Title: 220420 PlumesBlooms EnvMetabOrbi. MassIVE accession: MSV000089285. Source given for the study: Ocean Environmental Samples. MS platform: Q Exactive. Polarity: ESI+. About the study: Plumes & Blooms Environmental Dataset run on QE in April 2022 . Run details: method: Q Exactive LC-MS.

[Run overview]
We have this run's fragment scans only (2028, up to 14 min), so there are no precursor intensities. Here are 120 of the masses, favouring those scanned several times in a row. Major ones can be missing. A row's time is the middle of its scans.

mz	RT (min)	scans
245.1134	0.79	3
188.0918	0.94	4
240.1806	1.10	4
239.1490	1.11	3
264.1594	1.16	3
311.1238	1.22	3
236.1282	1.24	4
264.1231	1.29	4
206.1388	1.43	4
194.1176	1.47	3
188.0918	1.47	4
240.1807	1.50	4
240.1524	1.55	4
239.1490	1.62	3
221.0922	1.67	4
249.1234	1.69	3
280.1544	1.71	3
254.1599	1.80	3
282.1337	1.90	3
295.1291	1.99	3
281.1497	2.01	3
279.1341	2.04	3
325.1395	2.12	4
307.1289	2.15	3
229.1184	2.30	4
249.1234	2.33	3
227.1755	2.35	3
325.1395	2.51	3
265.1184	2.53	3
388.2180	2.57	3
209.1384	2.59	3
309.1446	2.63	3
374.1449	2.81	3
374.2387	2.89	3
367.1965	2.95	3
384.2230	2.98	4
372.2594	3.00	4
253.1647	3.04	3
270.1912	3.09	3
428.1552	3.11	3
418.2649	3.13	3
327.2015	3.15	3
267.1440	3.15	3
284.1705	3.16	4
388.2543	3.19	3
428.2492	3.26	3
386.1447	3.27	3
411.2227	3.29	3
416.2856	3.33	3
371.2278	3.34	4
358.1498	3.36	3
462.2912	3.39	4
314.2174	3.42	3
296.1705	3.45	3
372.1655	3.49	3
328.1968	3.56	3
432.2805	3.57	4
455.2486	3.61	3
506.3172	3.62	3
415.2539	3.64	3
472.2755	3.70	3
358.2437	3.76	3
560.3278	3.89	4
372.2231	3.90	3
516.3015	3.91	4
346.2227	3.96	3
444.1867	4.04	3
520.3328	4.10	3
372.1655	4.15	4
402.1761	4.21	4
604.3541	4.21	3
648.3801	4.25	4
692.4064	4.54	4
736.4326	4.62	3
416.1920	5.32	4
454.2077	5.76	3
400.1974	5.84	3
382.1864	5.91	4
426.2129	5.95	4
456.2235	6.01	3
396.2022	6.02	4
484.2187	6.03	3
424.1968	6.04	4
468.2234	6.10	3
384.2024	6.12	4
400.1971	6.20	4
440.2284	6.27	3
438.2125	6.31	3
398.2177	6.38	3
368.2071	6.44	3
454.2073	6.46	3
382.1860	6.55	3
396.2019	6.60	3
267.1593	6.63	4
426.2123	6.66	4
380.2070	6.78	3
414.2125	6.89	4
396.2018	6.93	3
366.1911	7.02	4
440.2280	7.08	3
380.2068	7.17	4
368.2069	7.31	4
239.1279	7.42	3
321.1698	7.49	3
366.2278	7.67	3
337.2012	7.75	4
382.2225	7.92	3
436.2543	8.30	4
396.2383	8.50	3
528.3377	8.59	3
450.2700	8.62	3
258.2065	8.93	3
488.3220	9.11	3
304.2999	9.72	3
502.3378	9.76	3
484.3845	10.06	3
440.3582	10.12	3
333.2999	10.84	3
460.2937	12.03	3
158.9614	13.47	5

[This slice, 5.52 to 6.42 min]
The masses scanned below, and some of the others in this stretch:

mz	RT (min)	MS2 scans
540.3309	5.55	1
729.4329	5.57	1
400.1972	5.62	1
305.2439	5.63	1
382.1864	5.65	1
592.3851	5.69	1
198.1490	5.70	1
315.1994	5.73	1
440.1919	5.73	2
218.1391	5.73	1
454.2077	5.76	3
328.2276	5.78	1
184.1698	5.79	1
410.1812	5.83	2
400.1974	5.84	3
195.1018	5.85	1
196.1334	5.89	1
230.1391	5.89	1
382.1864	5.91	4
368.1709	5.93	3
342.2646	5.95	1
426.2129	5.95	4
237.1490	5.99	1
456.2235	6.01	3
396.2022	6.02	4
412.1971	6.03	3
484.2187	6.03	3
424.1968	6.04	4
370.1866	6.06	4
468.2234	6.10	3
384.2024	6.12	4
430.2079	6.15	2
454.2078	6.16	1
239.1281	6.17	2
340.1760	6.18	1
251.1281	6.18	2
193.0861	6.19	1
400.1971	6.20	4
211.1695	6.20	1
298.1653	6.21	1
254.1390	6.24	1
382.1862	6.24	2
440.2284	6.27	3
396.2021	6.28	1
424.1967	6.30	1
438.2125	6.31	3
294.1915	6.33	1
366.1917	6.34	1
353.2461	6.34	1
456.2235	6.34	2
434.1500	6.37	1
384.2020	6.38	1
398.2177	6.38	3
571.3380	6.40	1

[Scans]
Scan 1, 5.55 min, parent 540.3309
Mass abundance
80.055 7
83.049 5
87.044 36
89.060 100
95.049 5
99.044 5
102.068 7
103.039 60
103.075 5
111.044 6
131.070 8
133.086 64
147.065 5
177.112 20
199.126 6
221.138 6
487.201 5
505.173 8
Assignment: Fragments with one fitting formula: 147.065 C6H11O4+, 133.086 C6H13O3+, 131.070 C6H11O3+, 111.044 C6H7O2+, 103.039 C4H7O3+, 99.044 C5H7O2+, 95.049 C6H7O+, 89.060 C4H9O2+, 87.044 C4H7O2+, 83.049 C5H7O+. Often a marker: 133.086 (polyethylene glycol unit), 89.060 (polyethylene glycol unit); isomers are possible. Tentative formulas, best first: C25H51NO9P+ 0.10.

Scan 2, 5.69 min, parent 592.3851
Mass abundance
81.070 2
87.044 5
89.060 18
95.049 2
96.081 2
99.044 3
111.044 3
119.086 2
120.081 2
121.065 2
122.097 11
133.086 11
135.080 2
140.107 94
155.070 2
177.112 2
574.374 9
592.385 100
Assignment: Tentative composition C33H54NO8+. This scan alone may not settle the call. Confidence 0.89.
Peak assignments: 87.044 = C4H7O2+ | 122.097 = C8H12N+ | 140.107 = C8H14NO+ | 574.374 = C33H52NO7+ | 592.385 = precursor

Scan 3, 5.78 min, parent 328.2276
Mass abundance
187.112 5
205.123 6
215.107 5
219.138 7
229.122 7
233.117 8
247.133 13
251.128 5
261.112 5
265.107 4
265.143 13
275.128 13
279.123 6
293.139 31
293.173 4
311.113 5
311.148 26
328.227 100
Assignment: Unassigned.

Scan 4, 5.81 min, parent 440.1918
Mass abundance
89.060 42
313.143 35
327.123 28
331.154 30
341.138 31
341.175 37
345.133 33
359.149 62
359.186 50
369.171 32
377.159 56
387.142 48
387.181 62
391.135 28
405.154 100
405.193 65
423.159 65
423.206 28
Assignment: C21H30NO9+; most likely C21H26O9 as [M+NH4]+. No structure assigned. Confidence 0.94.
Peak assignments: 89.060 = C4H9O2+ | 313.143 = C19H21O4+ | 327.123 = C19H19O5+ | 331.154 = C19H23O5+ | 341.138 = C20H21O5+ | 345.133 = C19H21O6+ | 359.149 = C20H23O6+ | 377.159 = C20H25O7+

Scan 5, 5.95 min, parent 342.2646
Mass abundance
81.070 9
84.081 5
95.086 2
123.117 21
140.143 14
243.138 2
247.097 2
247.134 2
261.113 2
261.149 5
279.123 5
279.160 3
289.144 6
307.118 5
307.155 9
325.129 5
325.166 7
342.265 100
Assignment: Fragments with one fitting formula: 140.143 C9H18N+, 123.117 C9H15+, 95.086 C7H11+, 84.081 C5H10N+, 81.070 C6H9+. Often a marker: 84.081 (lysine or pipecolate immonium); isomers are possible.

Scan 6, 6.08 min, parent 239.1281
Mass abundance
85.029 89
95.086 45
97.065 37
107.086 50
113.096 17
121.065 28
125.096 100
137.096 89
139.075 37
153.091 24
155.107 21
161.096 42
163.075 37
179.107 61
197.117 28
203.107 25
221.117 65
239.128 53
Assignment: Composition C13H19O4+; not identified further. Confidence 1.00.
Peak assignments: 85.029 = C4H5O2+ | 95.086 = C7H11+ | 97.065 = C6H9O+ | 107.086 = C8H11+ | 113.096 = C7H13O+ | 121.065 = C8H9O+ | 125.096 = C8H13O+ | 137.096 = C9H13O+ | 139.075 = C8H11O2+ | 153.091 = C9H13O2+ | 155.107 = C9H15O2+ | 161.096 = C11H13O+ | 163.075 = C10H11O2+ | 179.107 = C11H15O2+ | 197.117 = C11H17O3+ | 203.107 = C13H15O2+ | 221.117 = C13H17O3+ | 239.128 = precursor

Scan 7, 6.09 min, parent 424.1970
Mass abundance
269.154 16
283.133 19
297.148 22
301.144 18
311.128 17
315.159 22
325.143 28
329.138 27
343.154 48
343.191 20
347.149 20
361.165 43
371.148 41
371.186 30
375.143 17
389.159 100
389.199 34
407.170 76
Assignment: C21H30NO8+; most likely C21H26O8 as [M+NH4]+. No structure assigned. Confidence 0.95.
Peak assignments: 269.154 = C18H21O2+ | 283.133 = C18H19O3+ | 297.148 = C19H21O3+ | 301.144 = C18H21O4+ | 311.128 = C19H19O4+ | 315.159 = C19H23O4+ | 325.143 = C20H21O4+ | 329.138 = C19H21O5+ | 343.154 = C20H23O5+ | 347.149 = C19H23O6+ | 361.165 = C20H25O6+ | 371.148 = C21H23O6+ | 375.143 = C20H23O7+ | 389.159 = C21H25O7+ | 407.170 = C21H27O8+

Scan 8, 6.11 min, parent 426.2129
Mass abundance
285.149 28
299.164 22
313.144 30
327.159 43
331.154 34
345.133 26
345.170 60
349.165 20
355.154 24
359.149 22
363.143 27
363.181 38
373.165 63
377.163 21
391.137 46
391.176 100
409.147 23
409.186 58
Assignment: C21H32NO8+; most likely C21H28O8 as [M+NH4]+. No structure assigned. Confidence 0.97.
Peak assignments: 285.149 = C18H21O3+ | 299.164 = C19H23O3+ | 313.144 = C19H21O4+ | 327.159 = C20H23O4+ | 331.154 = C19H23O5+ | 345.133 = C19H21O6+ | 345.170 = C20H25O5+ | 349.165 = C19H25O6+ | 355.154 = C21H23O5+ | 359.149 = C20H23O6+ | 363.181 = C20H27O6+ | 373.165 = C21H25O6+ | 391.176 = C21H27O7+ | 409.186 = C21H29O8+

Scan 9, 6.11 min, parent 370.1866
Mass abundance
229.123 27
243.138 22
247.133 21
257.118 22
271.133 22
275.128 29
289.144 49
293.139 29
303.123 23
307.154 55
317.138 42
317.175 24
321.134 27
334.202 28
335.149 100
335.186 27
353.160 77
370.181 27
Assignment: C18H28NO7+; most likely C18H24O7 as [M+NH4]+. No structure assigned. Confidence 0.97.
Peak assignments: 229.123 = C15H17O2+ | 243.138 = C16H19O2+ | 247.133 = C15H19O3+ | 257.118 = C16H17O3+ | 271.133 = C17H19O3+ | 275.128 = C16H19O4+ | 289.144 = C17H21O4+ | 293.139 = C16H21O5+ | 303.123 = C17H19O5+ | 307.154 = C17H23O5+ | 317.138 = C18H21O5+ | 321.134 = C17H21O6+ | 335.149 = C18H23O6+ | 353.160 = C18H25O7+

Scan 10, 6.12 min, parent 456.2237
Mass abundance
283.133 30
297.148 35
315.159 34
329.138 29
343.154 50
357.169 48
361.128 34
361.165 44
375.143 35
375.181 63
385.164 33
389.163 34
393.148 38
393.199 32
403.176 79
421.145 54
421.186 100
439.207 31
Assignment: Composition C22H34NO9+; not identified further. Confidence 1.00.
Peak assignments: 297.148 = C19H21O3+ | 315.159 = C19H23O4+ | 329.138 = C19H21O5+ | 343.154 = C20H23O5+ | 357.169 = C21H25O5+ | 361.128 = C19H21O7+ | 361.165 = C20H25O6+ | 375.181 = C21H27O6+ | 385.164 = C22H25O6+ | 403.176 = C22H27O7+ | 421.186 = C22H29O8+

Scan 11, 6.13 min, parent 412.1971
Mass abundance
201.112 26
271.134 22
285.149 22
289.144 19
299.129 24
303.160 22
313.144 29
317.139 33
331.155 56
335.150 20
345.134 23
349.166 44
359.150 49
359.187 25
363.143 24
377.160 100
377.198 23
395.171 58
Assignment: C20H30NO8+; most likely C20H26O8 as [M+NH4]+. No structure assigned. Confidence 0.93.
Peak assignments: 201.112 = C10H17O4+ | 271.134 = C17H19O3+ | 285.149 = C18H21O3+ | 289.144 = C17H21O4+ | 299.129 = C18H19O4+ | 303.160 = C18H23O4+ | 313.144 = C19H21O4+ | 317.139 = C18H21O5+ | 331.155 = C19H23O5+ | 335.150 = C18H23O6+ | 345.134 = C19H21O6+ | 349.166 = C19H25O6+ | 359.150 = C20H23O6+ | 363.143 = C19H23O7+ | 377.160 = C20H25O7+ | 395.171 = C20H27O8+

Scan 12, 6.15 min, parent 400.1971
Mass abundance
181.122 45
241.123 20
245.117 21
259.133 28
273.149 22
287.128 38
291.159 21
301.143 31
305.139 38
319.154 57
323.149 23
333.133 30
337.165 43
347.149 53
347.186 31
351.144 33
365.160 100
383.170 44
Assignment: C19H30NO8+; most likely C19H26O8 as [M+NH4]+. No structure assigned. Confidence 0.94.
Peak assignments: 181.122 = C11H17O2+ | 241.123 = C16H17O2+ | 259.133 = C16H19O3+ | 273.149 = C17H21O3+ | 287.128 = C17H19O4+ | 291.159 = C17H23O4+ | 301.143 = C18H21O4+ | 305.139 = C17H21O5+ | 319.154 = C18H23O5+ | 323.149 = C17H23O6+ | 333.133 = C18H21O6+ | 337.165 = C18H25O6+ | 347.149 = C19H23O6+ | 351.144 = C18H23O7+ | 365.160 = C19H25O7+ | 383.170 = C19H27O8+

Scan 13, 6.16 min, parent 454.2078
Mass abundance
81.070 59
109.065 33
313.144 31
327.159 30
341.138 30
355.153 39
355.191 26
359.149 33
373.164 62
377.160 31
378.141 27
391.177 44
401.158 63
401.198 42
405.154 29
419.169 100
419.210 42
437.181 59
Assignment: C22H32NO9+; most likely C22H28O9 as [M+NH4]+. No structure assigned. Confidence 0.96.
Peak assignments: 81.070 = C6H9+ | 109.065 = C7H9O+ | 313.144 = C19H21O4+ | 327.159 = C20H23O4+ | 341.138 = C20H21O5+ | 355.153 = C21H23O5+ | 359.149 = C20H23O6+ | 373.164 = C21H25O6+ | 377.160 = C20H25O7+ | 405.154 = C21H25O8+ | 419.169 = C22H27O8+ | 437.181 = C22H29O9+

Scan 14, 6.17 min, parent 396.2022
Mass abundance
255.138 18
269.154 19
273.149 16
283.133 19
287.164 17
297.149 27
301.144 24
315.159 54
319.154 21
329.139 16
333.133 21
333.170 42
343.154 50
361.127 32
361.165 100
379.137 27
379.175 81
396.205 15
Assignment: C20H30NO7+; most likely C20H26O7 as [M+NH4]+. No structure assigned. Confidence 0.99.
Peak assignments: 255.138 = C17H19O2+ | 269.154 = C18H21O2+ | 273.149 = C17H21O3+ | 283.133 = C18H19O3+ | 287.164 = C18H23O3+ | 297.149 = C19H21O3+ | 301.144 = C18H21O4+ | 315.159 = C19H23O4+ | 319.154 = C18H23O5+ | 329.139 = C19H21O5+ | 333.133 = C18H21O6+ | 333.170 = C19H25O5+ | 343.154 = C20H23O5+ | 361.165 = C20H25O6+ | 379.175 = C20H27O7+ | 396.205 = precursor

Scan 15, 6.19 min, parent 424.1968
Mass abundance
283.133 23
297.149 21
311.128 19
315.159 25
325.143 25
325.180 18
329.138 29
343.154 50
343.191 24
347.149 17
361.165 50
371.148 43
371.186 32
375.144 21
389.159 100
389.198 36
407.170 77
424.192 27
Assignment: C21H30NO8+; most likely C21H26O8 as [M+NH4]+. No structure assigned. Confidence 0.95.
Peak assignments: 283.133 = C18H19O3+ | 297.149 = C19H21O3+ | 311.128 = C19H19O4+ | 315.159 = C19H23O4+ | 325.143 = C20H21O4+ | 329.138 = C19H21O5+ | 343.154 = C20H23O5+ | 347.149 = C19H23O6+ | 361.165 = C20H25O6+ | 371.148 = C21H23O6+ | 375.144 = C20H23O7+ | 389.159 = C21H25O7+ | 407.170 = C21H27O8+ | 424.192 = precursor

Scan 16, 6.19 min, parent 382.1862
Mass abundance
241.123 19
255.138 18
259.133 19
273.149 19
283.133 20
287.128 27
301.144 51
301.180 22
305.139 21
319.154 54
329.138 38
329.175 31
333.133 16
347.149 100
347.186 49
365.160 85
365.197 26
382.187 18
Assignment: C19H28NO7+; most likely C19H24O7 as [M+NH4]+. No structure assigned. Confidence 0.95.
Peak assignments: 241.123 = C16H17O2+ | 255.138 = C17H19O2+ | 259.133 = C16H19O3+ | 273.149 = C17H21O3+ | 283.133 = C18H19O3+ | 287.128 = C17H19O4+ | 301.144 = C18H21O4+ | 305.139 = C17H21O5+ | 319.154 = C18H23O5+ | 329.138 = C19H21O5+ | 333.133 = C18H21O6+ | 347.149 = C19H23O6+ | 365.160 = C19H25O7+ | 382.187 = precursor

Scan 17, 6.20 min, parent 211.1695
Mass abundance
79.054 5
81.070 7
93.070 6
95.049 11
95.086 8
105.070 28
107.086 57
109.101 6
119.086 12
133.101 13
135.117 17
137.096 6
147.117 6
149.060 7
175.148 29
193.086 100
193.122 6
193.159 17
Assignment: C13H23O2+; most likely C13H22O2 as [M+H]+. No structure assigned. Confidence 0.87.
Peak assignments: 79.054 = C6H7+ | 81.070 = C6H9+ | 93.070 = C7H9+ | 95.049 = C6H7O+ | 95.086 = C7H11+ | 105.070 = C8H9+ | 107.086 = C8H11+ | 109.101 = C8H13+ | 133.101 = C10H13+ | 135.117 = C10H15+ | 137.096 = C9H13O+ | 147.117 = C11H15+ | 175.148 = C13H19+ | 193.159 = C13H21O+

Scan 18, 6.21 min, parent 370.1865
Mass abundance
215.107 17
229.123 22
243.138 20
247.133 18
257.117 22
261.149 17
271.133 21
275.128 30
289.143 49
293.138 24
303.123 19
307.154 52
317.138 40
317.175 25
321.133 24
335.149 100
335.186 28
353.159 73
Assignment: C18H28NO7+; most likely C18H24O7 as [M+NH4]+. No structure assigned. Confidence 0.99.
Peak assignments: 229.123 = C15H17O2+ | 243.138 = C16H19O2+ | 247.133 = C15H19O3+ | 257.117 = C16H17O3+ | 261.149 = C16H21O3+ | 271.133 = C17H19O3+ | 275.128 = C16H19O4+ | 289.143 = C17H21O4+ | 293.138 = C16H21O5+ | 303.123 = C17H19O5+ | 307.154 = C17H23O5+ | 317.138 = C18H21O5+ | 321.133 = C17H21O6+ | 335.149 = C18H23O6+ | 353.159 = C18H25O7+

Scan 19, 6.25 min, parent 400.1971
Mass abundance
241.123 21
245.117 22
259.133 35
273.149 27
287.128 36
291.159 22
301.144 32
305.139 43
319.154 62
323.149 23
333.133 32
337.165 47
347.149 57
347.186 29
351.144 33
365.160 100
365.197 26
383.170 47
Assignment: C19H30NO8+; most likely C19H26O8 as [M+NH4]+. No structure assigned. Confidence 0.98.
Peak assignments: 241.123 = C16H17O2+ | 259.133 = C16H19O3+ | 273.149 = C17H21O3+ | 287.128 = C17H19O4+ | 291.159 = C17H23O4+ | 301.144 = C18H21O4+ | 305.139 = C17H21O5+ | 319.154 = C18H23O5+ | 323.149 = C17H23O6+ | 333.133 = C18H21O6+ | 337.165 = C18H25O6+ | 347.149 = C19H23O6+ | 351.144 = C18H23O7+ | 365.160 = C19H25O7+ | 383.170 = C19H27O8+

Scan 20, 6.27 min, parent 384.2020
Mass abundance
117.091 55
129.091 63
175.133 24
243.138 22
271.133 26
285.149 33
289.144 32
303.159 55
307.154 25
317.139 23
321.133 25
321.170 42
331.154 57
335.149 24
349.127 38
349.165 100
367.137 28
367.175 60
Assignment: C19H30NO7+; most likely C19H26O7 as [M+NH4]+. No structure assigned. Confidence 0.97.
Peak assignments: 117.091 = C6H13O2+ | 129.091 = C7H13O2+ | 175.133 = C9H19O3+ | 243.138 = C16H19O2+ | 271.133 = C17H19O3+ | 285.149 = C18H21O3+ | 289.144 = C17H21O4+ | 303.159 = C18H23O4+ | 307.154 = C17H23O5+ | 317.139 = C18H21O5+ | 321.133 = C17H21O6+ | 321.170 = C18H25O5+ | 331.154 = C19H23O5+ | 335.149 = C18H23O6+ | 349.165 = C19H25O6+ | 367.175 = C19H27O7+

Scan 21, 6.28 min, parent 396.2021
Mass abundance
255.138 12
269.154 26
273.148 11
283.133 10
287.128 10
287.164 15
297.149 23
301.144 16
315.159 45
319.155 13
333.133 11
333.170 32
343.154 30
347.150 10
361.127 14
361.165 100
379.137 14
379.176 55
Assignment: C20H30NO7+; most likely C20H26O7 as [M+NH4]+. No structure assigned. Confidence 0.99.
Peak assignments: 255.138 = C17H19O2+ | 269.154 = C18H21O2+ | 273.148 = C17H21O3+ | 283.133 = C18H19O3+ | 287.128 = C17H19O4+ | 287.164 = C18H23O3+ | 297.149 = C19H21O3+ | 301.144 = C18H21O4+ | 315.159 = C19H23O4+ | 319.155 = C18H23O5+ | 333.133 = C18H21O6+ | 333.170 = C19H25O5+ | 343.154 = C20H23O5+ | 347.150 = C19H23O6+ | 361.165 = C20H25O6+ | 379.176 = C20H27O7+

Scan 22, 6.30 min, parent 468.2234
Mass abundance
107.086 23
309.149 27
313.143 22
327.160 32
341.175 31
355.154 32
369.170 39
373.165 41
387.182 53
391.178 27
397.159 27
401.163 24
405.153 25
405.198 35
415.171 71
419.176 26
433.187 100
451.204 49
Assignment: C23H34NO9+; most likely C23H30O9 as [M+NH4]+. No structure assigned. Confidence 0.94.
Peak assignments: 107.086 = C8H11+ | 309.149 = C20H21O3+ | 327.160 = C20H23O4+ | 341.175 = C21H25O4+ | 355.154 = C21H23O5+ | 369.170 = C22H25O5+ | 373.165 = C21H25O6+ | 387.182 = C22H27O6+ | 433.187 = C23H29O8+

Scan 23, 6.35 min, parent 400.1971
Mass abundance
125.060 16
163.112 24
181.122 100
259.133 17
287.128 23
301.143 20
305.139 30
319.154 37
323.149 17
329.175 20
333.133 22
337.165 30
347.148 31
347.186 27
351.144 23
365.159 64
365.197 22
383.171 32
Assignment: C19H30NO8+; most likely C19H26O8 as [M+NH4]+. No structure assigned. Confidence 0.99.
Peak assignments: 125.060 = C7H9O2+ | 163.112 = C11H15O+ | 181.122 = C11H17O2+ | 259.133 = C16H19O3+ | 287.128 = C17H19O4+ | 301.143 = C18H21O4+ | 305.139 = C17H21O5+ | 319.154 = C18H23O5+ | 323.149 = C17H23O6+ | 333.133 = C18H21O6+ | 337.165 = C18H25O6+ | 347.148 = C19H23O6+ | 351.144 = C18H23O7+ | 365.159 = C19H25O7+ | 383.171 = C19H27O8+

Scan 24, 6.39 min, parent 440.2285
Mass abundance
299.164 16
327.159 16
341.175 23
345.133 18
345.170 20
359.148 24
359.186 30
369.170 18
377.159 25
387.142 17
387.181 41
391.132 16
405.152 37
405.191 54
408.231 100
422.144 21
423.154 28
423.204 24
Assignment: C22H34NO8+; most likely C22H30O8 as [M+NH4]+. No structure assigned. Confidence 0.94.
Peak assignments: 299.164 = C19H23O3+ | 327.159 = C20H23O4+ | 341.175 = C21H25O4+ | 345.133 = C19H21O6+ | 345.170 = C20H25O5+ | 359.186 = C21H27O5+ | 369.170 = C22H25O5+ | 377.159 = C20H25O7+ | 387.181 = C22H27O6+ | 405.191 = C22H29O7+

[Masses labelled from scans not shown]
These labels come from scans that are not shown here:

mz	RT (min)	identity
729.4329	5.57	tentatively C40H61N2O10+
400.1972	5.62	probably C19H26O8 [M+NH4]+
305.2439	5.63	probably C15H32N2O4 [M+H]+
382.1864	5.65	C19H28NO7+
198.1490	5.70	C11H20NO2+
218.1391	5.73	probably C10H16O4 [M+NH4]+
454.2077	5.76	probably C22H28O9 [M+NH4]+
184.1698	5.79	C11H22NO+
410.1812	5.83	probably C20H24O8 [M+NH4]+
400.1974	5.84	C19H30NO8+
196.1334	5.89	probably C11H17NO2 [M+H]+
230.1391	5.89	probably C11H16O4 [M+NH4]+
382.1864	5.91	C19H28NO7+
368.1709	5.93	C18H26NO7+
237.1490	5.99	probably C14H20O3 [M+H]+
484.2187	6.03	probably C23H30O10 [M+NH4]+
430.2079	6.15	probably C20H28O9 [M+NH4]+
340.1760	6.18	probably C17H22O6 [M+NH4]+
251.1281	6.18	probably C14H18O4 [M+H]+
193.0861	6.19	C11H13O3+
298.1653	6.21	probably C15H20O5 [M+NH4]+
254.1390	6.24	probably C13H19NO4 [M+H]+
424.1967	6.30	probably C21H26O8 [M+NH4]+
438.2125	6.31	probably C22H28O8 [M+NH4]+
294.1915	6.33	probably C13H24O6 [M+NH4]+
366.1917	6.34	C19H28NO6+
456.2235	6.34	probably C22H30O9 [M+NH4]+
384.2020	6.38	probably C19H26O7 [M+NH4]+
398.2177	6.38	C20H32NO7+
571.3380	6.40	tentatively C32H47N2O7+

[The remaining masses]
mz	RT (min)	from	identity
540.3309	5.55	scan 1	unknown
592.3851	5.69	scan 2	tentatively C33H54NO8+
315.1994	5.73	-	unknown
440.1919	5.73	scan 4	probably C21H26O9 [M+NH4]+
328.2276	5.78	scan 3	unknown
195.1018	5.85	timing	probably [M+H-H2O]+ of the molecule that gives 230.1391 (C11H16O4)
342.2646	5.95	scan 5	unknown
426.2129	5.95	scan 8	probably C21H28O8 [M+NH4]+
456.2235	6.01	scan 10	C22H34NO9+
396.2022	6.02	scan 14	probably C20H26O7 [M+NH4]+
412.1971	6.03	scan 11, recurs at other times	probably C20H26O8 [M+NH4]+ (perhaps background, or a peak's tail)
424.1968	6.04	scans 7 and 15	probably C21H26O8 [M+NH4]+
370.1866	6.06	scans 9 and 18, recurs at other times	probably C18H24O7 [M+NH4]+ (perhaps background, or a peak's tail)
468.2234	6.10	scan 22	probably C23H30O9 [M+NH4]+
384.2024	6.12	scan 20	probably C19H26O7 [M+NH4]+
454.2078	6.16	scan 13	probably C22H28O9 [M+NH4]+
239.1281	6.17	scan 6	C13H19O4+
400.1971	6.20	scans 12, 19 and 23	probably C19H26O8 [M+NH4]+
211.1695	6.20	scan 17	probably C13H22O2 [M+H]+
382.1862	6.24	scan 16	probably C19H24O7 [M+NH4]+
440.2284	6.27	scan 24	probably C22H30O8 [M+NH4]+
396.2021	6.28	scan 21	probably C20H26O7 [M+NH4]+
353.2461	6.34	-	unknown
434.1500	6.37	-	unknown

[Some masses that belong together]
- At 5.89 min, 2 masses probably come from one molecule, C11H16O4: 230.1391 [M+NH4]+ and 195.1018 [M+H-H2O]+.